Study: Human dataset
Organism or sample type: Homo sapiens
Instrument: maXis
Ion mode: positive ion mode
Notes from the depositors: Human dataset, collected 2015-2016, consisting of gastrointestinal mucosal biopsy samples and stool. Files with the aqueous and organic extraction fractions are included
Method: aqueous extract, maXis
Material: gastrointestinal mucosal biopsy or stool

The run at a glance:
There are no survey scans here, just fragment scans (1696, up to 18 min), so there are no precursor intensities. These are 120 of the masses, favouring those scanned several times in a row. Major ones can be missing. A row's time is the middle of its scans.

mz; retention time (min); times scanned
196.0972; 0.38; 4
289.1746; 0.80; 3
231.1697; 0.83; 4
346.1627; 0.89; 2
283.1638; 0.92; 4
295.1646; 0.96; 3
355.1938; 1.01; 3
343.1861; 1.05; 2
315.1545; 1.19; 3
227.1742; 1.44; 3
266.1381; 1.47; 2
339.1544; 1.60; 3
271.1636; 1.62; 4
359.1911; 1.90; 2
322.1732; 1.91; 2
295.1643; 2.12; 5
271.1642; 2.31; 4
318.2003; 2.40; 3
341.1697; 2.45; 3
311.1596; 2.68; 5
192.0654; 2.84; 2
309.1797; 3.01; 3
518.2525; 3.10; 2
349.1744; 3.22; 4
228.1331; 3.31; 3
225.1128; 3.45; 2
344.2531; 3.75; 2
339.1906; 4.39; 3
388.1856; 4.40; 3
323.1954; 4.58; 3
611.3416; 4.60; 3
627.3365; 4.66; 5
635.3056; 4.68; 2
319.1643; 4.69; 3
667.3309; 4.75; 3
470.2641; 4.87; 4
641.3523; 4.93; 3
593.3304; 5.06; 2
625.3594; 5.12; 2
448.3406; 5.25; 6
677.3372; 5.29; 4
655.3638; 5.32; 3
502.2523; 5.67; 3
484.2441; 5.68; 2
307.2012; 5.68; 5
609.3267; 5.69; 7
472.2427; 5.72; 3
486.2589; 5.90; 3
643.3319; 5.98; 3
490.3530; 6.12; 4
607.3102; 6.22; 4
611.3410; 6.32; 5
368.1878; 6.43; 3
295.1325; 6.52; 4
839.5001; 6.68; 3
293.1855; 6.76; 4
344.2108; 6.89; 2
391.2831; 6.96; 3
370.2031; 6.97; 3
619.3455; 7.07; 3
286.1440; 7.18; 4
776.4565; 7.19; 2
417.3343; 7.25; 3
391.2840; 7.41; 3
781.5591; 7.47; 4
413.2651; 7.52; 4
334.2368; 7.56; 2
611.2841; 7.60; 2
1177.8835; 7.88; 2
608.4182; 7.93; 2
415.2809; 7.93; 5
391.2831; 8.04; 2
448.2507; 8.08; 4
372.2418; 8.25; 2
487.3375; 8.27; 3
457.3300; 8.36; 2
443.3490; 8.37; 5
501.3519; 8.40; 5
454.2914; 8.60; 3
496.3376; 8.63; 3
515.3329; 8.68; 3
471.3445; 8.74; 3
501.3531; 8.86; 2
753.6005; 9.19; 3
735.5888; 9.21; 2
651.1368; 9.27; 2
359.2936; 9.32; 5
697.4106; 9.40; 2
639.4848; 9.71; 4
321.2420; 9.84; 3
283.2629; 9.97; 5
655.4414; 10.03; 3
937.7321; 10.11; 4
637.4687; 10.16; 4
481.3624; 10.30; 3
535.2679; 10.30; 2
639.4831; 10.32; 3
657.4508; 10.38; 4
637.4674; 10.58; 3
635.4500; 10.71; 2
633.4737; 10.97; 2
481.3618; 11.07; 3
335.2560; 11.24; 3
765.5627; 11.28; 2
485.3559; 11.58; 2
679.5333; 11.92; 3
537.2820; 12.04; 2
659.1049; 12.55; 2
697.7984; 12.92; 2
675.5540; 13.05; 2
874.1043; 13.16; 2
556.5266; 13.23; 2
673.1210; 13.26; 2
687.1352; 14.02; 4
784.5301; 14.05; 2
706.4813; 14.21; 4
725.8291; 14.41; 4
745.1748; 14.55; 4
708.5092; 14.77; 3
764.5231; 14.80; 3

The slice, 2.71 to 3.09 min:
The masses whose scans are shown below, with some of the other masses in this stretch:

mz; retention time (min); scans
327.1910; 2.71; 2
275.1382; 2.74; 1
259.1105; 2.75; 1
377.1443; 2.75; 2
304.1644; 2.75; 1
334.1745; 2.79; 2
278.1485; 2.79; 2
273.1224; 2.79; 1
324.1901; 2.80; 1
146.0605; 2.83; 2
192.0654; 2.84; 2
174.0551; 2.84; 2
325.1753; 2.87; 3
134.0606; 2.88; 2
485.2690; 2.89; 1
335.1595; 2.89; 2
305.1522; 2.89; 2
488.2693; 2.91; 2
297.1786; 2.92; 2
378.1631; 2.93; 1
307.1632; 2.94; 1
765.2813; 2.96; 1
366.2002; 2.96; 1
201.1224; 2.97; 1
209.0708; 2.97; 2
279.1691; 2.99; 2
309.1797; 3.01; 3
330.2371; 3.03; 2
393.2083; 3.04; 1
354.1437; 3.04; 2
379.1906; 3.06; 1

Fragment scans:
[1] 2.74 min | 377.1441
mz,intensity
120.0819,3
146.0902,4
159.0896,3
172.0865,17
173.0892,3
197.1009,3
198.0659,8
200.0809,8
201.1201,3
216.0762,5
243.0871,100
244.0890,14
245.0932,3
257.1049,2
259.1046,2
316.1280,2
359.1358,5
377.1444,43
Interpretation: [M+H]+ of C17H20N4O6: Riboflavin, Cc1cc2nc3c(=O)[nH]c(=O)nc-3n(CC(O)C(O)C(O)CO)c2cc1C. Likely class: Pteridines and derivatives.
Fragment ions: 172.0865 C10H10N3+; 198.0659 C11H8N3O+; 200.0809 C11H10N3O+; 216.0762 C11H10N3O2+; 359.1358 C17H19N4O5+ loss of H2O; 377.1444 C17H21N4O6+ precursor
Chance of each structure for C17H20N4O6 [M+H]+: 0.91 Riboflavin, Cc1cc2nc3c(=O)[nH]c(=O)nc-3n(CC(O)C(O)C(O)CO)c2cc1C; 0.09 something else

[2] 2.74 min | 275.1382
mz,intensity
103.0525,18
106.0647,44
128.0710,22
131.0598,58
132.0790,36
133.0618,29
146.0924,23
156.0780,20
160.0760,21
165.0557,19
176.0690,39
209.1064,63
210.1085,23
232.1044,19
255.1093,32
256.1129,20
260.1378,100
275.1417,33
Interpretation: Tentative composition C15H19N2O3+. This scan alone may not settle the call.

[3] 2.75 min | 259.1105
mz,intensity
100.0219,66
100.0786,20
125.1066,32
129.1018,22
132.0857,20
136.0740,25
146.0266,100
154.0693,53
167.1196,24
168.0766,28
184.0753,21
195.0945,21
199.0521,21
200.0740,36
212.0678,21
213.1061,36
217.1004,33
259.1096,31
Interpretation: Tentative composition C11H19N2O3S+.
Fragment ions: 100.0219 C4H6NS+; 125.1066 C7H13N2+; 129.1018 C6H13N2O+; 146.0266 C5H8NO2S+; 154.0693 C8H12NS+; 168.0766 C9H12O3+•; 195.0945 C10H15N2S+ loss of CH2O2 + H2O; 199.0521 C8H11N2O2S+ loss of C3H8O; 200.0740 C9H14NO2S+ loss of C2H5NO; 213.1061 C10H17N2OS+ loss of CH2O2; 217.1004 C9H17N2O2S+ loss of C2H2O; 259.1096 C11H19N2O3S+ precursor
Chance of each structure for C11H18N2O3S [M+H]+: 0.10 a-Methylbiotin, CC(CCCC1SCC2NC(=O)NC21)C(=O)O; 0.90 something else

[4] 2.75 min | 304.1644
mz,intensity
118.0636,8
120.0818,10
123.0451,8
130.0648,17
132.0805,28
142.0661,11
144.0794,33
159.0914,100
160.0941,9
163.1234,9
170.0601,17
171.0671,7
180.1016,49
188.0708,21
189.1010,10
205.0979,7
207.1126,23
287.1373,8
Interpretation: Likely formula C16H21N3O3 ([M+H]+, ion C16H22N3O3+). Likely class: Carboxylic acids and derivatives.
Fragment ions: 130.0648 C9H8N+; 132.0805 C9H10N+; 144.0794 C10H10N+; 159.0914 C10H11N2+; 163.1234 C10H15N2+; 170.0601 C11H8NO+; 180.1016 C10H14NO2+; 188.0708 C11H10NO2+; 189.1010 C11H13N2O+; 205.0979 C11H13N2O2+ loss of C5H9NO; 207.1126 C11H15N2O2+ loss of C5H7NO; 287.1373 C16H19N2O3+ loss of NH3
Chance of each structure for C16H21N3O3 [M+H]+: 0.21 tryptophylvaline, CC(C)C(NC(=O)C(N)Cc1c[nH]c2ccccc12)C(=O)O; 0.04 Val-trp, CC(C)C(N)C(=O)NC(Cc1c[nH]c2ccccc12)C(=O)O; 0.04 CCCC(NC(=O)C(N)Cc1c[nH]c2ccccc12)C(=O)O (in silico); 0.04 2-(2-aminopentanoylamino)-3-(1H-indol-3-yl)propanoic acid, CCCC(N)C(=O)NC(Cc1c[nH]c2ccccc12)C(=O)O; 0.67 something else

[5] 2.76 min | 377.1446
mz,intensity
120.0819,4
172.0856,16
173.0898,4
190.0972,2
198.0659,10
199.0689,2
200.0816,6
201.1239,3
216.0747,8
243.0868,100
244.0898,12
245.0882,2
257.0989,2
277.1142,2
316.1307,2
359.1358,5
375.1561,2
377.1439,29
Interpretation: [M+H]+ of C17H20N4O6: Riboflavin, Cc1cc2nc3c(=O)[nH]c(=O)nc-3n(CC(O)C(O)C(O)CO)c2cc1C. Likely class: Pteridines and derivatives.
Fragment ions: 172.0856 C10H10N3+; 198.0659 C11H8N3O+; 200.0816 C11H10N3O+; 359.1358 C17H19N4O5+ loss of H2O; 377.1439 C17H21N4O6+ precursor
Chance of each structure for C17H20N4O6 [M+H]+: 0.93 Riboflavin, Cc1cc2nc3c(=O)[nH]c(=O)nc-3n(CC(O)C(O)C(O)CO)c2cc1C; 0.07 something else

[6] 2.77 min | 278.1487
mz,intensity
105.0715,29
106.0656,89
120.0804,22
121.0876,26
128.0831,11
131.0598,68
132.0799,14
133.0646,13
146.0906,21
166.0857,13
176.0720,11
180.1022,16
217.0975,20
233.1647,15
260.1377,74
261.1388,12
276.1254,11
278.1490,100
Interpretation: Tentative composition C14H20N3O3+.
Fragment ions: 106.0656 C7H8N+; 120.0804 C8H10N+; 121.0876 C8H11N+•; 131.0598 C8H7N2+; 132.0799 C9H10N+; 166.0857 C9H12NO2+; 180.1022 C10H14NO2+ loss of C4H6N2O; 217.0975 C12H13N2O2+ loss of C2H7NO; 260.1377 C14H18N3O2+ loss of H2O; 278.1490 C14H20N3O3+ precursor

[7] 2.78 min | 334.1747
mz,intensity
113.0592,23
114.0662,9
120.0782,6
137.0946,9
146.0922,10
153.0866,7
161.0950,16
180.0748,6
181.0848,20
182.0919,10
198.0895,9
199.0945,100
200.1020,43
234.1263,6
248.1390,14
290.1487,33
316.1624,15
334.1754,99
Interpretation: Tentative composition C17H24N3O4+. This spectrum alone may not be enough to confirm it.
Fragment ions: 113.0592 C6H9O2+; 114.0662 C4H8N3O+; 146.0922 C5H12N3O2+; 153.0866 C4H13N2O4+; 161.0950 C11H13O+; 181.0848 C10H13O3+; 182.0919 C8H12N3O2+; 199.0945 C8H13N3O3+•; 200.1020 C8H14N3O3+; 248.1390 C13H18N3O2+ loss of C4H6O2; 290.1487 C15H20N3O3+ loss of C2H4O; 334.1754 C17H24N3O4+ precursor
Chance of each structure for C17H23N3O4 [M+H]+: 0.12 Ala-Phe-Pro, CC(N)C(=O)NC(Cc1ccccc1)C(=O)N1CCCC1C(=O)O; 0.03 Ala-Pro-Phe, CC(N)C(=O)N1CCCC1C(=O)NC(Cc1ccccc1)C(=O)O; 0.85 something else

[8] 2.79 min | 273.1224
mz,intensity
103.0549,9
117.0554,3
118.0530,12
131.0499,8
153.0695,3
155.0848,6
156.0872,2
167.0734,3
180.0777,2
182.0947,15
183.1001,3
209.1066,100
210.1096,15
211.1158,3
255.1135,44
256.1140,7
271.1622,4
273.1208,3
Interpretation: Likely formula C15H16N2O3 ([M+H]+, ion C15H17N2O3+). Likely class: Carboxylic acids and derivatives.
Fragment ions: 103.0549 C8H7+; 118.0530 C7H6N2+•; 131.0499 C9H7O+; 155.0848 C12H11+; 182.0947 C10H14O3+•; 209.1066 C14H13N2+ loss of CH2O2 + H2O; 255.1135 C15H15N2O2+ loss of H2O; 273.1208 C15H17N2O3+ precursor

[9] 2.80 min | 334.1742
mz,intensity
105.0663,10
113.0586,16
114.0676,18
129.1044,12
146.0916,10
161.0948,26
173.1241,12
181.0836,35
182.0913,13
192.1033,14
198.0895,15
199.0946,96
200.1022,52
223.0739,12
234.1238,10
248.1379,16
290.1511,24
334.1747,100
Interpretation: Formula candidates: C17H24N3O4+ 0.79. The first would be C17H23N3O4 as [M+H]+. If C17H24N3O4+: fragments: 248.1379 C13H18N3O2+, 234.1238 C12H16N3O2+, 223.0739 C15H11O2+, 200.1022 C8H14N3O3+, 182.0913 C8H12N3O2+, 146.0916 C5H12N3O2+, 113.0586 C6H9O2+, 105.0663 C3H9N2O2+.

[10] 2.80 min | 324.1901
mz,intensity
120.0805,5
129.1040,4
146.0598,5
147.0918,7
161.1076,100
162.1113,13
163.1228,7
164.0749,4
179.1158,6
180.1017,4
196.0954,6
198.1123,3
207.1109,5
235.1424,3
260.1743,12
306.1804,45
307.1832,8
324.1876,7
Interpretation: Tentative composition C16H26N3O4+.
Fragment ions: 120.0805 C8H10N+; 146.0598 C9H8NO+; 147.0918 C9H11N2+; 161.1076 C10H13N2+; 163.1228 C10H15N2+; 196.0954 C10H14NO3+; 260.1743 C15H22N3O+ loss of CH2O2 + H2O; 306.1804 C16H24N3O3+ loss of H2O; 324.1876 C16H26N3O4+ precursor

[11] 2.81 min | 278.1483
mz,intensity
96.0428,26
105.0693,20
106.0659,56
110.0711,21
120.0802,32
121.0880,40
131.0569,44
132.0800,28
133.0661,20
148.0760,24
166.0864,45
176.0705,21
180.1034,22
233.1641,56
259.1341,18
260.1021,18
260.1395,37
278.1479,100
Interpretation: Tentative composition C14H20N3O3+. This scan alone may not settle the call.
Fragment ions: 105.0693 C8H9+; 106.0659 C7H8N+; 110.0711 C5H8N3+; 120.0802 C8H10N+; 121.0880 C8H11N+•; 132.0800 C9H10N+; 148.0760 C9H10NO+; 166.0864 C9H12NO2+; 176.0705 C10H10NO2+; 260.1395 C14H18N3O2+ loss of H2O; 278.1479 C14H20N3O3+ precursor

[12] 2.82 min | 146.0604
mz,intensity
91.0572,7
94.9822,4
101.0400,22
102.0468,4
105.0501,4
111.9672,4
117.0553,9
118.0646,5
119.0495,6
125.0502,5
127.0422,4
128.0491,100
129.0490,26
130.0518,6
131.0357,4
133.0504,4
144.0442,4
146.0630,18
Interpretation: The ion is C9H8NO+. This scan alone may not settle the call.
Fragment ions: 118.0646 C8H8N+ loss of CO; 119.0495 C8H7O+ loss of HCN; 128.0491 C9H6N+ loss of H2O

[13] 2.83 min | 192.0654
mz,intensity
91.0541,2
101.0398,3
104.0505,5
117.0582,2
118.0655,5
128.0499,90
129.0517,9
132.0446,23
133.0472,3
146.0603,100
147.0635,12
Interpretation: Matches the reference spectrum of (2-oxo-2,3-dihydro-1H-indol-3-yl)acetic acid. Formula C10H9NO3, ion [M+H]+, structure O=C(O)CC1C(O)=Nc2ccccc21. Belongs to Organoheterocyclic compounds / Indoles and derivatives.
Fragment ions: 91.0541 C7H7+ benzyl/tropylium; 118.0655 C8H8N+ loss of C2H2O3; 128.0499 C9H6N+ loss of CH2O2 + H2O; 132.0446 C8H6NO+ (*C1C(O)=Nc2ccccc21); 146.0603 C9H8NO+ loss of CH2O2

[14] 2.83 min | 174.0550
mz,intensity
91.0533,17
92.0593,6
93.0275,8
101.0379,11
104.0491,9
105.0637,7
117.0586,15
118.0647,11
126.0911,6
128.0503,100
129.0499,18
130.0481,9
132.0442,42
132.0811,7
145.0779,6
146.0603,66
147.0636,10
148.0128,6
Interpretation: The ion is C10H8NO2+. Likely class: Indoles and derivatives.
Fragment ions: 91.0533 C7H7+ loss of C3HNO2; 101.0379 C8H5+ loss of C2H3NO2; 104.0491 C7H6N+ loss of C3H2O2; 118.0647 C8H8N+ loss of C2O2; 128.0503 C9H6N+ loss of CH2O2; 132.0442 C8H6NO+ loss of C2H2O; 146.0603 C9H8NO+ loss of CO

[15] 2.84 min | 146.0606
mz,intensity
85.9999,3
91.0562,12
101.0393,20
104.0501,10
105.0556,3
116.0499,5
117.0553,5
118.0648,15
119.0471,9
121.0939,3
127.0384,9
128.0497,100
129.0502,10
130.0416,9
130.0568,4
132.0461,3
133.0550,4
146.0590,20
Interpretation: Tentative composition C9H8NO+. This scan alone may not settle the call.
Fragment ions: 101.0393 C8H5+ loss of CH3NO; 104.0501 C7H6N+ loss of C2H2O; 116.0499 C8H6N+ loss of CH2O; 118.0648 C8H8N+ loss of CO; 128.0497 C9H6N+ loss of H2O; 146.0590 C9H8NO+ precursor

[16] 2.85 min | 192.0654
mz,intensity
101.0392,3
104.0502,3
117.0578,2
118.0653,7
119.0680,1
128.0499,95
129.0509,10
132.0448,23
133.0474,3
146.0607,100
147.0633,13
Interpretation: [M+H]+ of (2-oxo-2,3-dihydro-1H-indol-3-yl)acetic acid (C10H9NO3); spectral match. O=C(O)CC1C(O)=Nc2ccccc21. Belongs to Organoheterocyclic compounds > Indoles and derivatives.
Fragment ions: 101.0392 C8H5+ loss of C2H5NO3; 104.0502 C7H6N+ loss of C3H4O3; 118.0653 C8H8N+ loss of C2H2O3; 128.0499 C9H6N+ loss of CH2O2 + H2O; 132.0448 C8H6NO+ (*C1C(O)=Nc2ccccc21); 146.0607 C9H8NO+ loss of CH2O2

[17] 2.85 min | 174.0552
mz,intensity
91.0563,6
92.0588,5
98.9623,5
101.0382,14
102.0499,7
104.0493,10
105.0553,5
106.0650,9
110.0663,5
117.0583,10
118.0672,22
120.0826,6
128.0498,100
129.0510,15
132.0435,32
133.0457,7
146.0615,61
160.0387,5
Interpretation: Tentative composition C10H8NO2+. Another ion of the same compound would help confirm this.
Fragment ions: 101.0382 C8H5+ loss of C2H3NO2; 104.0493 C7H6N+ loss of C3H2O2; 128.0498 C9H6N+ loss of CH2O2; 132.0435 C8H6NO+ loss of C2H2O; 160.0387 C9H6NO2+ loss of CH2

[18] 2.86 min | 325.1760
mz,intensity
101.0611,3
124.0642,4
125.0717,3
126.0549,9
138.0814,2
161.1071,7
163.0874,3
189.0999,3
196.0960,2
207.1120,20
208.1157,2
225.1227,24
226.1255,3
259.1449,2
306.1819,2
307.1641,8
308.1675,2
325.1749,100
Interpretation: Likely formula C16H24N2O5 ([M+H]+, ion C16H25N2O5+). This scan alone may not settle the call.
Fragment ions: 125.0717 C6H9N2O+; 126.0549 C6H8NO2+; 161.1071 C10H13N2+; 163.0874 C9H11N2O+; 196.0960 C10H14NO3+; 207.1120 C11H15N2O2+; 225.1227 C11H17N2O3+; 259.1449 C15H19N2O2+; 307.1641 C16H23N2O4+ loss of H2O; 325.1749 C16H25N2O5+ precursor

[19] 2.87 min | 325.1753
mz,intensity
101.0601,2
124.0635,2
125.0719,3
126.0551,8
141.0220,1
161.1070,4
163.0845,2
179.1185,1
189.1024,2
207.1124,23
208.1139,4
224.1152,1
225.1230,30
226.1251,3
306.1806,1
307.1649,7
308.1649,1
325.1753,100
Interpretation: Likely formula C16H24N2O5 ([M+H]+, ion C16H25N2O5+). This scan alone may not settle the call.
Fragment ions: 101.0601 C5H9O2+; 126.0551 C6H8NO2+; 161.1070 C10H13N2+; 179.1185 C10H15N2O+; 189.1024 C11H13N2O+; 207.1124 C11H15N2O2+; 225.1230 C11H17N2O3+; 307.1649 C16H23N2O4+ loss of H2O; 325.1753 C16H25N2O5+ precursor

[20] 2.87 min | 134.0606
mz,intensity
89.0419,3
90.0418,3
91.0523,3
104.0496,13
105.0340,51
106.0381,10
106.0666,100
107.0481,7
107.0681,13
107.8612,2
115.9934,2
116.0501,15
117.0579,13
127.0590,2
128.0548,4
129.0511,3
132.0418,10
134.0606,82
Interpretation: Losses from the precursor: H2O to 116.0501, CO to 106.0666, CH2O to 104.0496. By mass alone: 116.0501 C8H6N+, 104.0496 C7H6N+.

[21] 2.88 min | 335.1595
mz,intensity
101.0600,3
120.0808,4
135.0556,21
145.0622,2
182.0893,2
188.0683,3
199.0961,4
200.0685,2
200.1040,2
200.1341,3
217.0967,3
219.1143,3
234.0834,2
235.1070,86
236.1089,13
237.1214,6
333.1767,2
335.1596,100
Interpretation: Likely formula C17H22N2O5 ([M+H]+, ion C17H23N2O5+). This scan alone may not settle the call.
Fragment ions: 120.0808 C8H10N+; 135.0556 C7H7N2O+; 199.0961 C10H15O4+; 235.1070 C12H15N2O3+; 237.1214 C12H17N2O3+ loss of C5H6O2; 335.1596 C17H23N2O5+ precursor

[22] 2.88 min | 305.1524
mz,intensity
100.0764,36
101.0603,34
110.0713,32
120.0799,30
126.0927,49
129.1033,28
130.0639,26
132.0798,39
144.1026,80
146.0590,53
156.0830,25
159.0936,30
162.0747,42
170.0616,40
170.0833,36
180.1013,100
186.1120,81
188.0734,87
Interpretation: Formula candidates: C13H25N2O4S+ 0.13. By mass alone: 144.1026 C7H14NO2+, 101.0603 C5H9O2+, 100.0764 C5H10NO+.

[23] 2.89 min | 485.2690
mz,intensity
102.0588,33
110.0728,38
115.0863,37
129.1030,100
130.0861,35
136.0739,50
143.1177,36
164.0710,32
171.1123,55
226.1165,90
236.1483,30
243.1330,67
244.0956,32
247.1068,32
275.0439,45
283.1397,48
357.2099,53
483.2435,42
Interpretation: Formula candidates: C20H41N2O11+ 0.10. By mass alone: 129.1030 C6H13N2O+, 115.0863 C5H11N2O+.

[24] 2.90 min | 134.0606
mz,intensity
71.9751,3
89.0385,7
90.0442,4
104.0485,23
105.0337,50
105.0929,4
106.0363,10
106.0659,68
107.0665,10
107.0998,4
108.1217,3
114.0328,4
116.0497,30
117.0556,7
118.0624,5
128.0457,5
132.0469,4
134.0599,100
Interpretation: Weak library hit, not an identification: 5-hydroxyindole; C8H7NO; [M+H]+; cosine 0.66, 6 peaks. Losses from the precursor: H2O to 116.0497, CO to 106.0659, CH3NO to 89.0385. By mass alone: 116.0497 C8H6N+, 106.0659 C7H8N+, 89.0385 C7H5+.

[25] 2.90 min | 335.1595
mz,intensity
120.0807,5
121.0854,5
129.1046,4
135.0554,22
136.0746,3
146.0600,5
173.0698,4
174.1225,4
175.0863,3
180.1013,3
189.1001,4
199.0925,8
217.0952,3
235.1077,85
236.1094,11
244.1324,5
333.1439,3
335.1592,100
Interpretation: Likely formula C17H22N2O5 ([M+H]+, ion C17H23N2O5+).
Fragment ions: 120.0807 C8H10N+; 121.0854 C5H13O3+; 135.0554 C7H7N2O+; 146.0600 C9H8NO+; 173.0698 C10H9N2O+; 235.1077 C12H15N2O3+; 244.1324 C15H18NO2+ loss of C2H5NO3; 335.1592 C17H23N2O5+ precursor

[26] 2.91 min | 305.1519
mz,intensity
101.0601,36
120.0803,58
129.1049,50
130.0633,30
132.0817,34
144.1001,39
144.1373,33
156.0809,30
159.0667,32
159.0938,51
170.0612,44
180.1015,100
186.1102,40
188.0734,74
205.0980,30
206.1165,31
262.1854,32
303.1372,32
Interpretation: Formula candidates: C13H25N2O4S+ 0.19. Losses from the precursor: C6H10O4 to 159.0938. By mass alone: 156.0809 C11H10N+, 120.0803 C8H10N+, 101.0601 C5H9O2+.

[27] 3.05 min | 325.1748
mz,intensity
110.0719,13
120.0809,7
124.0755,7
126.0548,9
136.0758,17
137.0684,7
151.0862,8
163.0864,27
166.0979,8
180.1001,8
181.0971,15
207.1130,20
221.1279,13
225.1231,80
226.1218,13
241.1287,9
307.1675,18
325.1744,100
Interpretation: Likely formula C16H24N2O5 ([M+H]+, ion C16H25N2O5+).
Fragment ions: 120.0809 C8H10N+; 124.0755 C7H10NO+; 126.0548 C6H8NO2+; 136.0758 C8H10NO+; 151.0862 C8H11N2O+; 163.0864 C9H11N2O+; 166.0979 C10H14O2+•; 181.0971 C9H13N2O2+; 207.1130 C11H15N2O2+; 221.1279 C12H17N2O2+; 225.1231 C11H17N2O3+; 226.1218 C15H16NO+; 325.1744 C16H25N2O5+ precursor
Chance of each structure for C16H24N2O5 [M+H]+: 0.07 CC(C)(C)OC(=O)NC(CO)CNC(=O)OCc1ccccc1; 0.04 Z-DAP(BOC)-OL, CC(C)(C)OC(=O)NCC(CO)NC(=O)OCc1ccccc1; 0.89 something else

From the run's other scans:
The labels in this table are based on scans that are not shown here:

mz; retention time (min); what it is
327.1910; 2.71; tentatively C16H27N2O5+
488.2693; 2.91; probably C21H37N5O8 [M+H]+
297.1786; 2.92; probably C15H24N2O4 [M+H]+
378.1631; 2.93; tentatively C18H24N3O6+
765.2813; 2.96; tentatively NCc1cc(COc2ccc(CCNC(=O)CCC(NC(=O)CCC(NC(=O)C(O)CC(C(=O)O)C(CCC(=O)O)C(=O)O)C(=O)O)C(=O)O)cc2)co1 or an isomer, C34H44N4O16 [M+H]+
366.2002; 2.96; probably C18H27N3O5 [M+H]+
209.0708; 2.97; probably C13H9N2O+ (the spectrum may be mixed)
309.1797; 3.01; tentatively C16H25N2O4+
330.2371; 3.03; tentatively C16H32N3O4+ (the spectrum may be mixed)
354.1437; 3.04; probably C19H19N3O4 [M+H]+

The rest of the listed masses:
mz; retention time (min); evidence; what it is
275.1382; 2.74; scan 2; tentatively C15H19N2O3+
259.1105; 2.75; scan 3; tentatively C11H19N2O3S+
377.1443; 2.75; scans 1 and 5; Riboflavin, C17H20N4O6 [M+H]+
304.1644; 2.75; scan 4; probably C16H21N3O3 [M+H]+
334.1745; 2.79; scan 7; tentatively C17H24N3O4+
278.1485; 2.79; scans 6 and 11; tentatively C14H20N3O3+
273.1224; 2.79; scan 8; probably C15H16N2O3 [M+H]+
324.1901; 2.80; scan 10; tentatively C16H26N3O4+
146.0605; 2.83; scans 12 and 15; probably C9H8NO+
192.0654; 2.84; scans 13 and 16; putatively (2-oxo-2,3-dihydro-1H-indol-3-yl)acetic acid, C10H9NO3 [M+H]+
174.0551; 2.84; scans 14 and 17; C10H8NO2+
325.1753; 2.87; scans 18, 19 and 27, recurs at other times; probably C16H24N2O5 [M+H]+ (perhaps background, or a peak's tail)
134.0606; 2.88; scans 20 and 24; no label
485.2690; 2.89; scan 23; no label
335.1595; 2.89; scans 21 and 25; probably C17H22N2O5 [M+H]+
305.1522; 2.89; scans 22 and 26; no label
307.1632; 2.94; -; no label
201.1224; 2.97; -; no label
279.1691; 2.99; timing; probably [M+H-H2O]+ of the molecule that gives 297.1786 (C15H24N2O4)
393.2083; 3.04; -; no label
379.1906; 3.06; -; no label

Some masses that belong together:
- At 2.92 min, 2 masses probably come from one molecule, C15H24N2O4: 297.1786 [M+H]+ and 279.1691 [M+H-H2O]+.